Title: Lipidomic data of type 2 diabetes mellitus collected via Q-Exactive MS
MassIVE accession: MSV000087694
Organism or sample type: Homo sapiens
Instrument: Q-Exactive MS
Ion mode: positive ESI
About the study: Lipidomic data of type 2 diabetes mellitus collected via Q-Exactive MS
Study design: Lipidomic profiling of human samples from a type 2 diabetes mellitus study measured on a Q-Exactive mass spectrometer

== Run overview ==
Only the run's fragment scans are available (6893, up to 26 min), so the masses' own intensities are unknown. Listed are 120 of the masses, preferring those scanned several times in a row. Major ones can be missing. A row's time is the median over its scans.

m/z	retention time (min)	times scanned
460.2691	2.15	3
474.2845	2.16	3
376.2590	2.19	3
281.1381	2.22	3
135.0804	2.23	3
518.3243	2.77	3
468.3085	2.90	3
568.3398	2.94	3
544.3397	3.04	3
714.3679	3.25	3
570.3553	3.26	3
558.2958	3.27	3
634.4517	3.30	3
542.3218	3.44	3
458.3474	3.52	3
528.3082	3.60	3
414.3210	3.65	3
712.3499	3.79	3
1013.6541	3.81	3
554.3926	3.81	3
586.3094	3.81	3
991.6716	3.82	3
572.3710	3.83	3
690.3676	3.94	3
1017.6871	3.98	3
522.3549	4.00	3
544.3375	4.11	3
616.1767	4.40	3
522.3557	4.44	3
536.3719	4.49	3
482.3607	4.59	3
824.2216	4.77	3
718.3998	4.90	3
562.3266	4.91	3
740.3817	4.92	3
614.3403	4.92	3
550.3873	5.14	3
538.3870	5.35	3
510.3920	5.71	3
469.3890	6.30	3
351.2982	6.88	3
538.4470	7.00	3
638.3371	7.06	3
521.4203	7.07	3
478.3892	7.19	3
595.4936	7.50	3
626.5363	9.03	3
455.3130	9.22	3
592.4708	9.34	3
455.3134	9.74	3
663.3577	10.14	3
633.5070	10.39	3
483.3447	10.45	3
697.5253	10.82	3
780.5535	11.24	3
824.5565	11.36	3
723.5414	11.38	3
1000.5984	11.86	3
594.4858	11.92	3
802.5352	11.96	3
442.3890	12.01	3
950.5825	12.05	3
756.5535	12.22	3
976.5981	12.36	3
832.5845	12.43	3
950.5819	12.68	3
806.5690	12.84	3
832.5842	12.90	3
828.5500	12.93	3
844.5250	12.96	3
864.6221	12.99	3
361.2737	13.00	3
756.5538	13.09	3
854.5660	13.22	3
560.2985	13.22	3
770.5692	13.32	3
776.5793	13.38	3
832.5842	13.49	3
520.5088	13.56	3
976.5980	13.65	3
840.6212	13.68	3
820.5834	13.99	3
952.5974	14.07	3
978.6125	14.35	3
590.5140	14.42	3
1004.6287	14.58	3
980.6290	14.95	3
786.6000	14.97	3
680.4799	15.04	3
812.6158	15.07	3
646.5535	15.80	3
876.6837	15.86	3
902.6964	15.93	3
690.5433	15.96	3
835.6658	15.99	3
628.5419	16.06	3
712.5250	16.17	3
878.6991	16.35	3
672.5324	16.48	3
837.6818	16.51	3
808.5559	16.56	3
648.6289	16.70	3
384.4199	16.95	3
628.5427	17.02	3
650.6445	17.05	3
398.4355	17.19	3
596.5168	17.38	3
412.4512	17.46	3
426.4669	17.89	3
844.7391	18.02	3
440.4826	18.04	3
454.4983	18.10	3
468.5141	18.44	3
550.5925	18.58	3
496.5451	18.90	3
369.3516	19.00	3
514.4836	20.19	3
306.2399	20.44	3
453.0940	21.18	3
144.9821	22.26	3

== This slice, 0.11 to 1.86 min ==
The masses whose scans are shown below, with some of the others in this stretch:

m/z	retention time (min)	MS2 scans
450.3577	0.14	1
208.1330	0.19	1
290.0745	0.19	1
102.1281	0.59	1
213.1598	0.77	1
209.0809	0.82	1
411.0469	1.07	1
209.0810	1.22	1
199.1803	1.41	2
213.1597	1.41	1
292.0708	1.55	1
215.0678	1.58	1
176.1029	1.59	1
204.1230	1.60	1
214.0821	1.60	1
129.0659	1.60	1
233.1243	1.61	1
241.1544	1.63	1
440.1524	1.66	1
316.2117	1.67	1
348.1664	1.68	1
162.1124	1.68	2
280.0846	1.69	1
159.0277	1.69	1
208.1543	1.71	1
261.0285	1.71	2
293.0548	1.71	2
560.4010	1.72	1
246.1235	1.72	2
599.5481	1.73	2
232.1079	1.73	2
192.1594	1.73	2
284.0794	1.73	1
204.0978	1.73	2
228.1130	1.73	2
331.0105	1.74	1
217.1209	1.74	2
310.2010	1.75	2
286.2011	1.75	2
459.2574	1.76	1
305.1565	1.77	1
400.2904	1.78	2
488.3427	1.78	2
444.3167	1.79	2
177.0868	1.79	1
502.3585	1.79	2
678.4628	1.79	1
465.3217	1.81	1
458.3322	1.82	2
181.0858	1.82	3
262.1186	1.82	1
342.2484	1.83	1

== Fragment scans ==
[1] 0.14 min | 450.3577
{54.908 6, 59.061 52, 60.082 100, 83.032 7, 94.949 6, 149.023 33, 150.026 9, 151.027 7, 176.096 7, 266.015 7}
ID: Small ions: 60.082 C3H10N+, 59.061 C2H7N2+.

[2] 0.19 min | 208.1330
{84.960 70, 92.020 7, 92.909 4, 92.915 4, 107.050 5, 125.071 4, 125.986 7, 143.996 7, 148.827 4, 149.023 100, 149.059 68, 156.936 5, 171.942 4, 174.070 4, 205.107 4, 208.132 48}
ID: Best ion formula, uncertain: C12H18NO2+. Much of the strong signal is not assigned to this ion.

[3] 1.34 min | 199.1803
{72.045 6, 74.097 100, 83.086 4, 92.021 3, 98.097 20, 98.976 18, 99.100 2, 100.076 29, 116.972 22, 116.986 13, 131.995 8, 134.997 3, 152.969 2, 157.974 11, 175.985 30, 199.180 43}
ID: C11H23N2O+; most likely C11H22N2O as [M+H]+. No structure assigned. This scan alone may not settle the call.
Peak assignments:
72.045 = C3H6NO+
74.097 = C4H12N+
98.097 = C6H12N+
100.076 = C5H10NO+ loss of C6H13N
199.180 = C11H23N2O+ (precursor)
Possible structures for C11H22N2O [M+H]+ (probability):
3-cyclohexyl-1,1-diethylurea, CCN(CC)C(=O)NC1CCCCC1, p=0.23
none of these, p=0.77

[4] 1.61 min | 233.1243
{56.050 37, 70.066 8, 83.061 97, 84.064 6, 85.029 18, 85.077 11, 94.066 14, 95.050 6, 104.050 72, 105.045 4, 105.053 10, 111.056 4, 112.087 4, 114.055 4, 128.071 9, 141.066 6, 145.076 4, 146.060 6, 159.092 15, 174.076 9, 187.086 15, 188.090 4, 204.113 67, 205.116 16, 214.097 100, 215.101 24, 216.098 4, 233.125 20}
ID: Ion formula C8H17N4O4+; adduct and structure open. This scan alone may not settle the call.

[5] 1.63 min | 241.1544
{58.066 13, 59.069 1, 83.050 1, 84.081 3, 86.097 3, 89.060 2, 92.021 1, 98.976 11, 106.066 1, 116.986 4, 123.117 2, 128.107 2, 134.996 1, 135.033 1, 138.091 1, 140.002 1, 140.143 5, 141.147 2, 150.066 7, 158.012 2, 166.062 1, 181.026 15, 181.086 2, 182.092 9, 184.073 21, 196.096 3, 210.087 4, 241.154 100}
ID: Losses from the precursor: C2H7N to 196.096. Small ions: 140.143 C9H18N+, 123.117 C9H15+, 89.060 C4H9O2+, 86.097 C5H12N+, 84.081 C5H10N+, 58.066 C3H8N+.

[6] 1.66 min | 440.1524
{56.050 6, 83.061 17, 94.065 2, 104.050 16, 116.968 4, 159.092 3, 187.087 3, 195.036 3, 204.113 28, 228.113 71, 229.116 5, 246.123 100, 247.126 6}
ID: Small ions: 104.050 C7H6N+, 83.061 C4H7N2+, 56.050 C3H6N+.

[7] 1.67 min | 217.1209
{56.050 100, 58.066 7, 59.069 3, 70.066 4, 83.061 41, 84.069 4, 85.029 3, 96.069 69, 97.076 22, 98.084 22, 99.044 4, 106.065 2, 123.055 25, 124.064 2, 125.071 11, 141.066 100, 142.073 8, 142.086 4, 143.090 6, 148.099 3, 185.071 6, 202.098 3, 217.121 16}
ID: Small ions: 97.076 C5H9N2+, 83.061 C4H7N2+.

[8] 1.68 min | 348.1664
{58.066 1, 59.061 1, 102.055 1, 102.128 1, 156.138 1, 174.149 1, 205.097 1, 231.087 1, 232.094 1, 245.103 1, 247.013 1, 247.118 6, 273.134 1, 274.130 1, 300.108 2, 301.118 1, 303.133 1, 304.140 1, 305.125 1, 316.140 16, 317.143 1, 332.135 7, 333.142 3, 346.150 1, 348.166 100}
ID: C16H22N5O4+; most likely C16H21N5O4 as [M+H]+. No structure assigned.

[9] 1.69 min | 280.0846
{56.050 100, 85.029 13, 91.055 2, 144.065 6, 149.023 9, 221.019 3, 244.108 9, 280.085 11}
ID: C13H15ClN3O2+; most likely C13H14ClN3O2 as [M+H]+. No structure assigned.
Peak assignments:
56.050 = C3H6N+
85.029 = C4H5O2+
280.085 = C13H15ClN3O2+ (precursor)
Possible structures for C13H14ClN3O2 [M+H]+ (probability):
Imepitoin, O=C1N=C(N2CCOCC2)CN1c1ccc(Cl)cc1, p=0.33
Cc1c(NC(=O)CCl)c(=O)n(-c2ccccc2)n1C, p=0.05
none of these, p=0.62

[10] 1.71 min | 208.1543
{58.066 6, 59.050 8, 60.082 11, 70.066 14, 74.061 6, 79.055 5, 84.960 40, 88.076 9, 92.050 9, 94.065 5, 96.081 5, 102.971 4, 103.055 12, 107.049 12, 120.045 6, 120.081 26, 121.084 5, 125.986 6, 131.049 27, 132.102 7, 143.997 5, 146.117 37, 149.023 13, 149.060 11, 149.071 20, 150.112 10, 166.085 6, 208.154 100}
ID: C9H22NO4+; most likely C9H21NO4 as [M+H]+. No structure assigned.
Peak assignments:
58.066 = C3H8N+
59.050 = C3H7O+
60.082 = C3H10N+
70.066 = C4H8N+
74.061 = C3H8NO+
79.055 = C6H7+
88.076 = C4H10NO+
92.050 = C6H6N+
94.065 = C6H8N+
96.081 = C6H10N+
103.055 = C8H7+
107.049 = C7H7O+
120.081 = C8H10N+
132.102 = C6H14NO2+ loss of C3H8O2
146.117 = C7H16NO2+ loss of C2H6O2
150.112 = C6H16NO3+ loss of C3H6O
208.154 = C9H22NO4+ (precursor)

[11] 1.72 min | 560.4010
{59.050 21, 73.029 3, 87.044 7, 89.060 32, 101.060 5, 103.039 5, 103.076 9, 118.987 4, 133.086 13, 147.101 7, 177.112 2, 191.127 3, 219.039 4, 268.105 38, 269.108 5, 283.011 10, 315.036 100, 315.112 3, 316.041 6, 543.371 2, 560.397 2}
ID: Ion formula C26H58NO11+; adduct and structure open. This scan alone may not settle the call.

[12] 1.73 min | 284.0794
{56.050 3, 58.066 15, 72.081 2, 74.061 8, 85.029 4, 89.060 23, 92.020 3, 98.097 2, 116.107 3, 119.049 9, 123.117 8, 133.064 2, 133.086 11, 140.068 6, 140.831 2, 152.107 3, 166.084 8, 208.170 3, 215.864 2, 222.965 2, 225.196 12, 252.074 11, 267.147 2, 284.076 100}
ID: Likely 4-Acetamidoantipyrine, CC(=O)Nc1c(C)n(C)n(-c2ccccc2)c1=O (C13H15N3O2, [M+K]+). Another ion of the same compound would help confirm this.
Peak assignments:
56.050 = C3H6N+
58.066 = C3H8N+
72.081 = C4H10N+
74.061 = C3H8NO+
85.029 = C4H5O2+
98.097 = C6H12N+
119.049 = C8H7O+
133.064 = C9H9O+
152.107 = C9H14NO+

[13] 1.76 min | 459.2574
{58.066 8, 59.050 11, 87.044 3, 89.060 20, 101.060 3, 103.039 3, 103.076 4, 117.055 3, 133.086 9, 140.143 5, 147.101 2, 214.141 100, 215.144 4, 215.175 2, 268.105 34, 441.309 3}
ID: Small ions: 140.143 C9H18N+, 89.060 C4H9O2+, 59.050 C3H7O+. Often a marker: 89.060 (polyethylene glycol unit); isomers are possible.

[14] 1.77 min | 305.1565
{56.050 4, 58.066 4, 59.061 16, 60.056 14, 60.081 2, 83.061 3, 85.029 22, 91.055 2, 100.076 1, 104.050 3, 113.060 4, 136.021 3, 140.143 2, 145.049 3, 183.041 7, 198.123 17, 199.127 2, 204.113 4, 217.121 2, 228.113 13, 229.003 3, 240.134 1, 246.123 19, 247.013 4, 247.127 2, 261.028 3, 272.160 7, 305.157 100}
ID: Ion formula C12H26NaO7+; adduct and structure open. Another ion of the same compound would help confirm this.

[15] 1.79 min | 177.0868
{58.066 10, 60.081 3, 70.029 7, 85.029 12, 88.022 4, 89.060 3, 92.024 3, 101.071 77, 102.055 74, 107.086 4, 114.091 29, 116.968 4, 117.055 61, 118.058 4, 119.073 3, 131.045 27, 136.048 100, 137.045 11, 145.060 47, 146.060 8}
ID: C6H13N2O4+; most likely C6H12N2O4 as [M+H]+. No structure assigned.
Peak assignments:
58.066 = C3H8N+
70.029 = C3H4NO+
85.029 = C4H5O2+ loss of C2H8N2O2
101.071 = C4H9N2O+ loss of C2H4O3
102.055 = C4H8NO2+ loss of C2H5NO2
117.055 = C5H9O3+ loss of CH4N2O
131.045 = C4H7N2O3+ loss of C2H6O
145.060 = C5H9N2O3+ loss of CH4O

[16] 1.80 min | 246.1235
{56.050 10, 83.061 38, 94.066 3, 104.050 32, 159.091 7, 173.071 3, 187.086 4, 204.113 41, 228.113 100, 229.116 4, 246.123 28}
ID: Comes out with scan 12, and the two masses fit one molecule, C13H15N3O2, as [M+K]+ there and [M+H]+ here. That would make the ion C13H16N3O2+.
Peak assignments:
56.050 = C3H6N+
83.061 = C4H7N2+
104.050 = C7H6N+
159.091 = C10H11N2+ loss of C3H5NO2
204.113 = C11H14N3O+ loss of C2H2O
246.123 = C13H16N3O2+ (precursor)

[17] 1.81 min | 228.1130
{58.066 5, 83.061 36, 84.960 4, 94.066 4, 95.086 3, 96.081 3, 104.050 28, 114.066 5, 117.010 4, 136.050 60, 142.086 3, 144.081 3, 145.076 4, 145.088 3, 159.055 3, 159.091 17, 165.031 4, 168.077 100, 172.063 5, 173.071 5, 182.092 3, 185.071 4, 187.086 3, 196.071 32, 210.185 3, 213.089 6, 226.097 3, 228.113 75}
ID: Best ion formula, uncertain: C13H14N3O+.
Peak assignments:
58.066 = C3H8N+
83.061 = C4H7N2+
94.066 = C6H8N+
104.050 = C7H6N+
114.066 = C4H8N3O+
136.050 = C6H6N3O+ loss of C7H8
145.076 = C9H9N2+ loss of C4H5NO
159.091 = C10H11N2+ loss of C3H3NO
173.071 = C10H9N2O+ loss of C3H5N
185.071 = C11H9N2O+ loss of C2H5N
228.113 = C13H14N3O+ (precursor)

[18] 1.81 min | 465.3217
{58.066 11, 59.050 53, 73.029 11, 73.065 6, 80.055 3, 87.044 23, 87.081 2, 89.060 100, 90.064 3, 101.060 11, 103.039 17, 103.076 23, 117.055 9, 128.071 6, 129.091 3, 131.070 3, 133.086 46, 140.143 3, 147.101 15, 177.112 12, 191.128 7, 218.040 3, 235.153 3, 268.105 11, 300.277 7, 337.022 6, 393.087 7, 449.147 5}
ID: Small ions: 117.055 C5H9O3+, 103.076 C5H11O2+, 103.039 C4H7O3+, 101.060 C5H9O2+, 89.060 C4H9O2+, 87.044 C4H7O2+, 73.065 C4H9O+, 73.029 C3H5O2+, 59.050 C3H7O+, 58.066 C3H8N+. Often a marker: 89.060 (polyethylene glycol unit); isomers are possible.

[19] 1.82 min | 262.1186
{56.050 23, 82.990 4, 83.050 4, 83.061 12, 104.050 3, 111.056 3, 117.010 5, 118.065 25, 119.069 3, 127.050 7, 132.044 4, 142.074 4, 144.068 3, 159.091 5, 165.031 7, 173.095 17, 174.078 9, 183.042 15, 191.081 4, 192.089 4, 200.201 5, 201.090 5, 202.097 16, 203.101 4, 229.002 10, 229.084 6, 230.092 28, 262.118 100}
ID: Ion formula C13H16N3O3+; adduct and structure open.
Peak assignments:
56.050 = C3H6N+
83.050 = C5H7O+
83.061 = C4H7N2+
104.050 = C7H6N+
111.056 = C5H7N2O+
118.065 = C8H8N+
127.050 = C5H7N2O2+
132.044 = C8H6NO+
144.068 = C9H8N2+•
159.091 = C10H11N2+
173.095 = C10H11N3+•
174.078 = C10H10N2O+•
191.081 = C10H11N2O2+ loss of C3H5NO
192.089 = C10H12N2O2+•
201.090 = C11H11N3O+•
202.097 = C11H12N3O+ loss of C2H4O2
229.084 = C12H11N3O2+•
262.118 = C13H16N3O3+ (precursor)

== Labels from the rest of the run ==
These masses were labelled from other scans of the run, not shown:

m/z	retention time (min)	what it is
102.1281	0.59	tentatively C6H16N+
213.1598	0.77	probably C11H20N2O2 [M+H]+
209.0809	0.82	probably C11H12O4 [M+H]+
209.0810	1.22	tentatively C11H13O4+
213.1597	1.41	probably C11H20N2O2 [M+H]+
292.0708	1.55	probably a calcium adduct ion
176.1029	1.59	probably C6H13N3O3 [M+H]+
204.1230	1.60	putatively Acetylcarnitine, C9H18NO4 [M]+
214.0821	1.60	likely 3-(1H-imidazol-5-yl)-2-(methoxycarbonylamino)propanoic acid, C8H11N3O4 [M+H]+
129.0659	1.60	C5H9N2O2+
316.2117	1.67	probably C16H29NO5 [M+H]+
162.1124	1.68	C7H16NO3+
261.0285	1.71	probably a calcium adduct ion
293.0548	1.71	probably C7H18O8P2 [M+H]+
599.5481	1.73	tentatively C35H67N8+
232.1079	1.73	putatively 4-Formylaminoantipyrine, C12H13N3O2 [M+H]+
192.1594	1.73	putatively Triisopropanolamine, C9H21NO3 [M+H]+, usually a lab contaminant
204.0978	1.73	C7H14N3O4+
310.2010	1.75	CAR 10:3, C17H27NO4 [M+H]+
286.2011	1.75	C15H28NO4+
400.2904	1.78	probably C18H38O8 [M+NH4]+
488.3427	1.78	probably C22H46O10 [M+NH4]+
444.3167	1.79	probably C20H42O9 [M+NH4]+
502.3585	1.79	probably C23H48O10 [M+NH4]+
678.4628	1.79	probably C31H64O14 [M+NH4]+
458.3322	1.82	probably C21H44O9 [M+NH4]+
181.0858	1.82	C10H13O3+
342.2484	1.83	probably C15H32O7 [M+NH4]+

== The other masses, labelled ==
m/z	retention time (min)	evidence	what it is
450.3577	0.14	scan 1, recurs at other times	unknown (perhaps background, or a peak's tail)
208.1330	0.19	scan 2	tentatively C12H18NO2+ (the spectrum may be mixed)
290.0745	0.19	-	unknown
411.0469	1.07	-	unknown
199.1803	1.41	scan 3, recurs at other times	probably C11H22N2O [M+H]+ (perhaps background, or a peak's tail)
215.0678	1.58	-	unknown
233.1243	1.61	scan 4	probably C8H17N4O4+
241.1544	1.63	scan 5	unknown
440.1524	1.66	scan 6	unknown
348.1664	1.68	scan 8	probably C16H21N5O4 [M+H]+
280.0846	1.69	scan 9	probably C13H14ClN3O2 [M+H]+
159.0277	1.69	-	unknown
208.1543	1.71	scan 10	probably C9H21NO4 [M+H]+
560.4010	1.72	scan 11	probably C26H58NO11+
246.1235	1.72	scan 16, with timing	probably [M+H]+ of the molecule that gives 284.0794 (likely 4-Acetamidoantipyrine)
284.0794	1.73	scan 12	likely 4-Acetamidoantipyrine, C13H15N3O2 [M+K]+
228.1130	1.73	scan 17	tentatively C13H14N3O+
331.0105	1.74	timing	probably [M+K]+ of the molecule that gives 293.0548 (C7H18O8P2)
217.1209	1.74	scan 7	unknown
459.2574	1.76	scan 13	unknown
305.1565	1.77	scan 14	probably C12H26NaO7+
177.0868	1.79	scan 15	probably C6H12N2O4 [M+H]+
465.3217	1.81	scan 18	unknown
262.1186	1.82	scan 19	C13H16N3O3+

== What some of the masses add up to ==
- At 1.71 min, 2 masses probably come from one molecule, C7H18O8P2: 293.0548 [M+H]+ and 331.0105 [M+K]+.
- At 1.73 min, 2 masses probably come from one molecule, likely 4-Acetamidoantipyrine (C13H15N3O2): 284.0794 [M+K]+ and 246.1235 [M+H]+.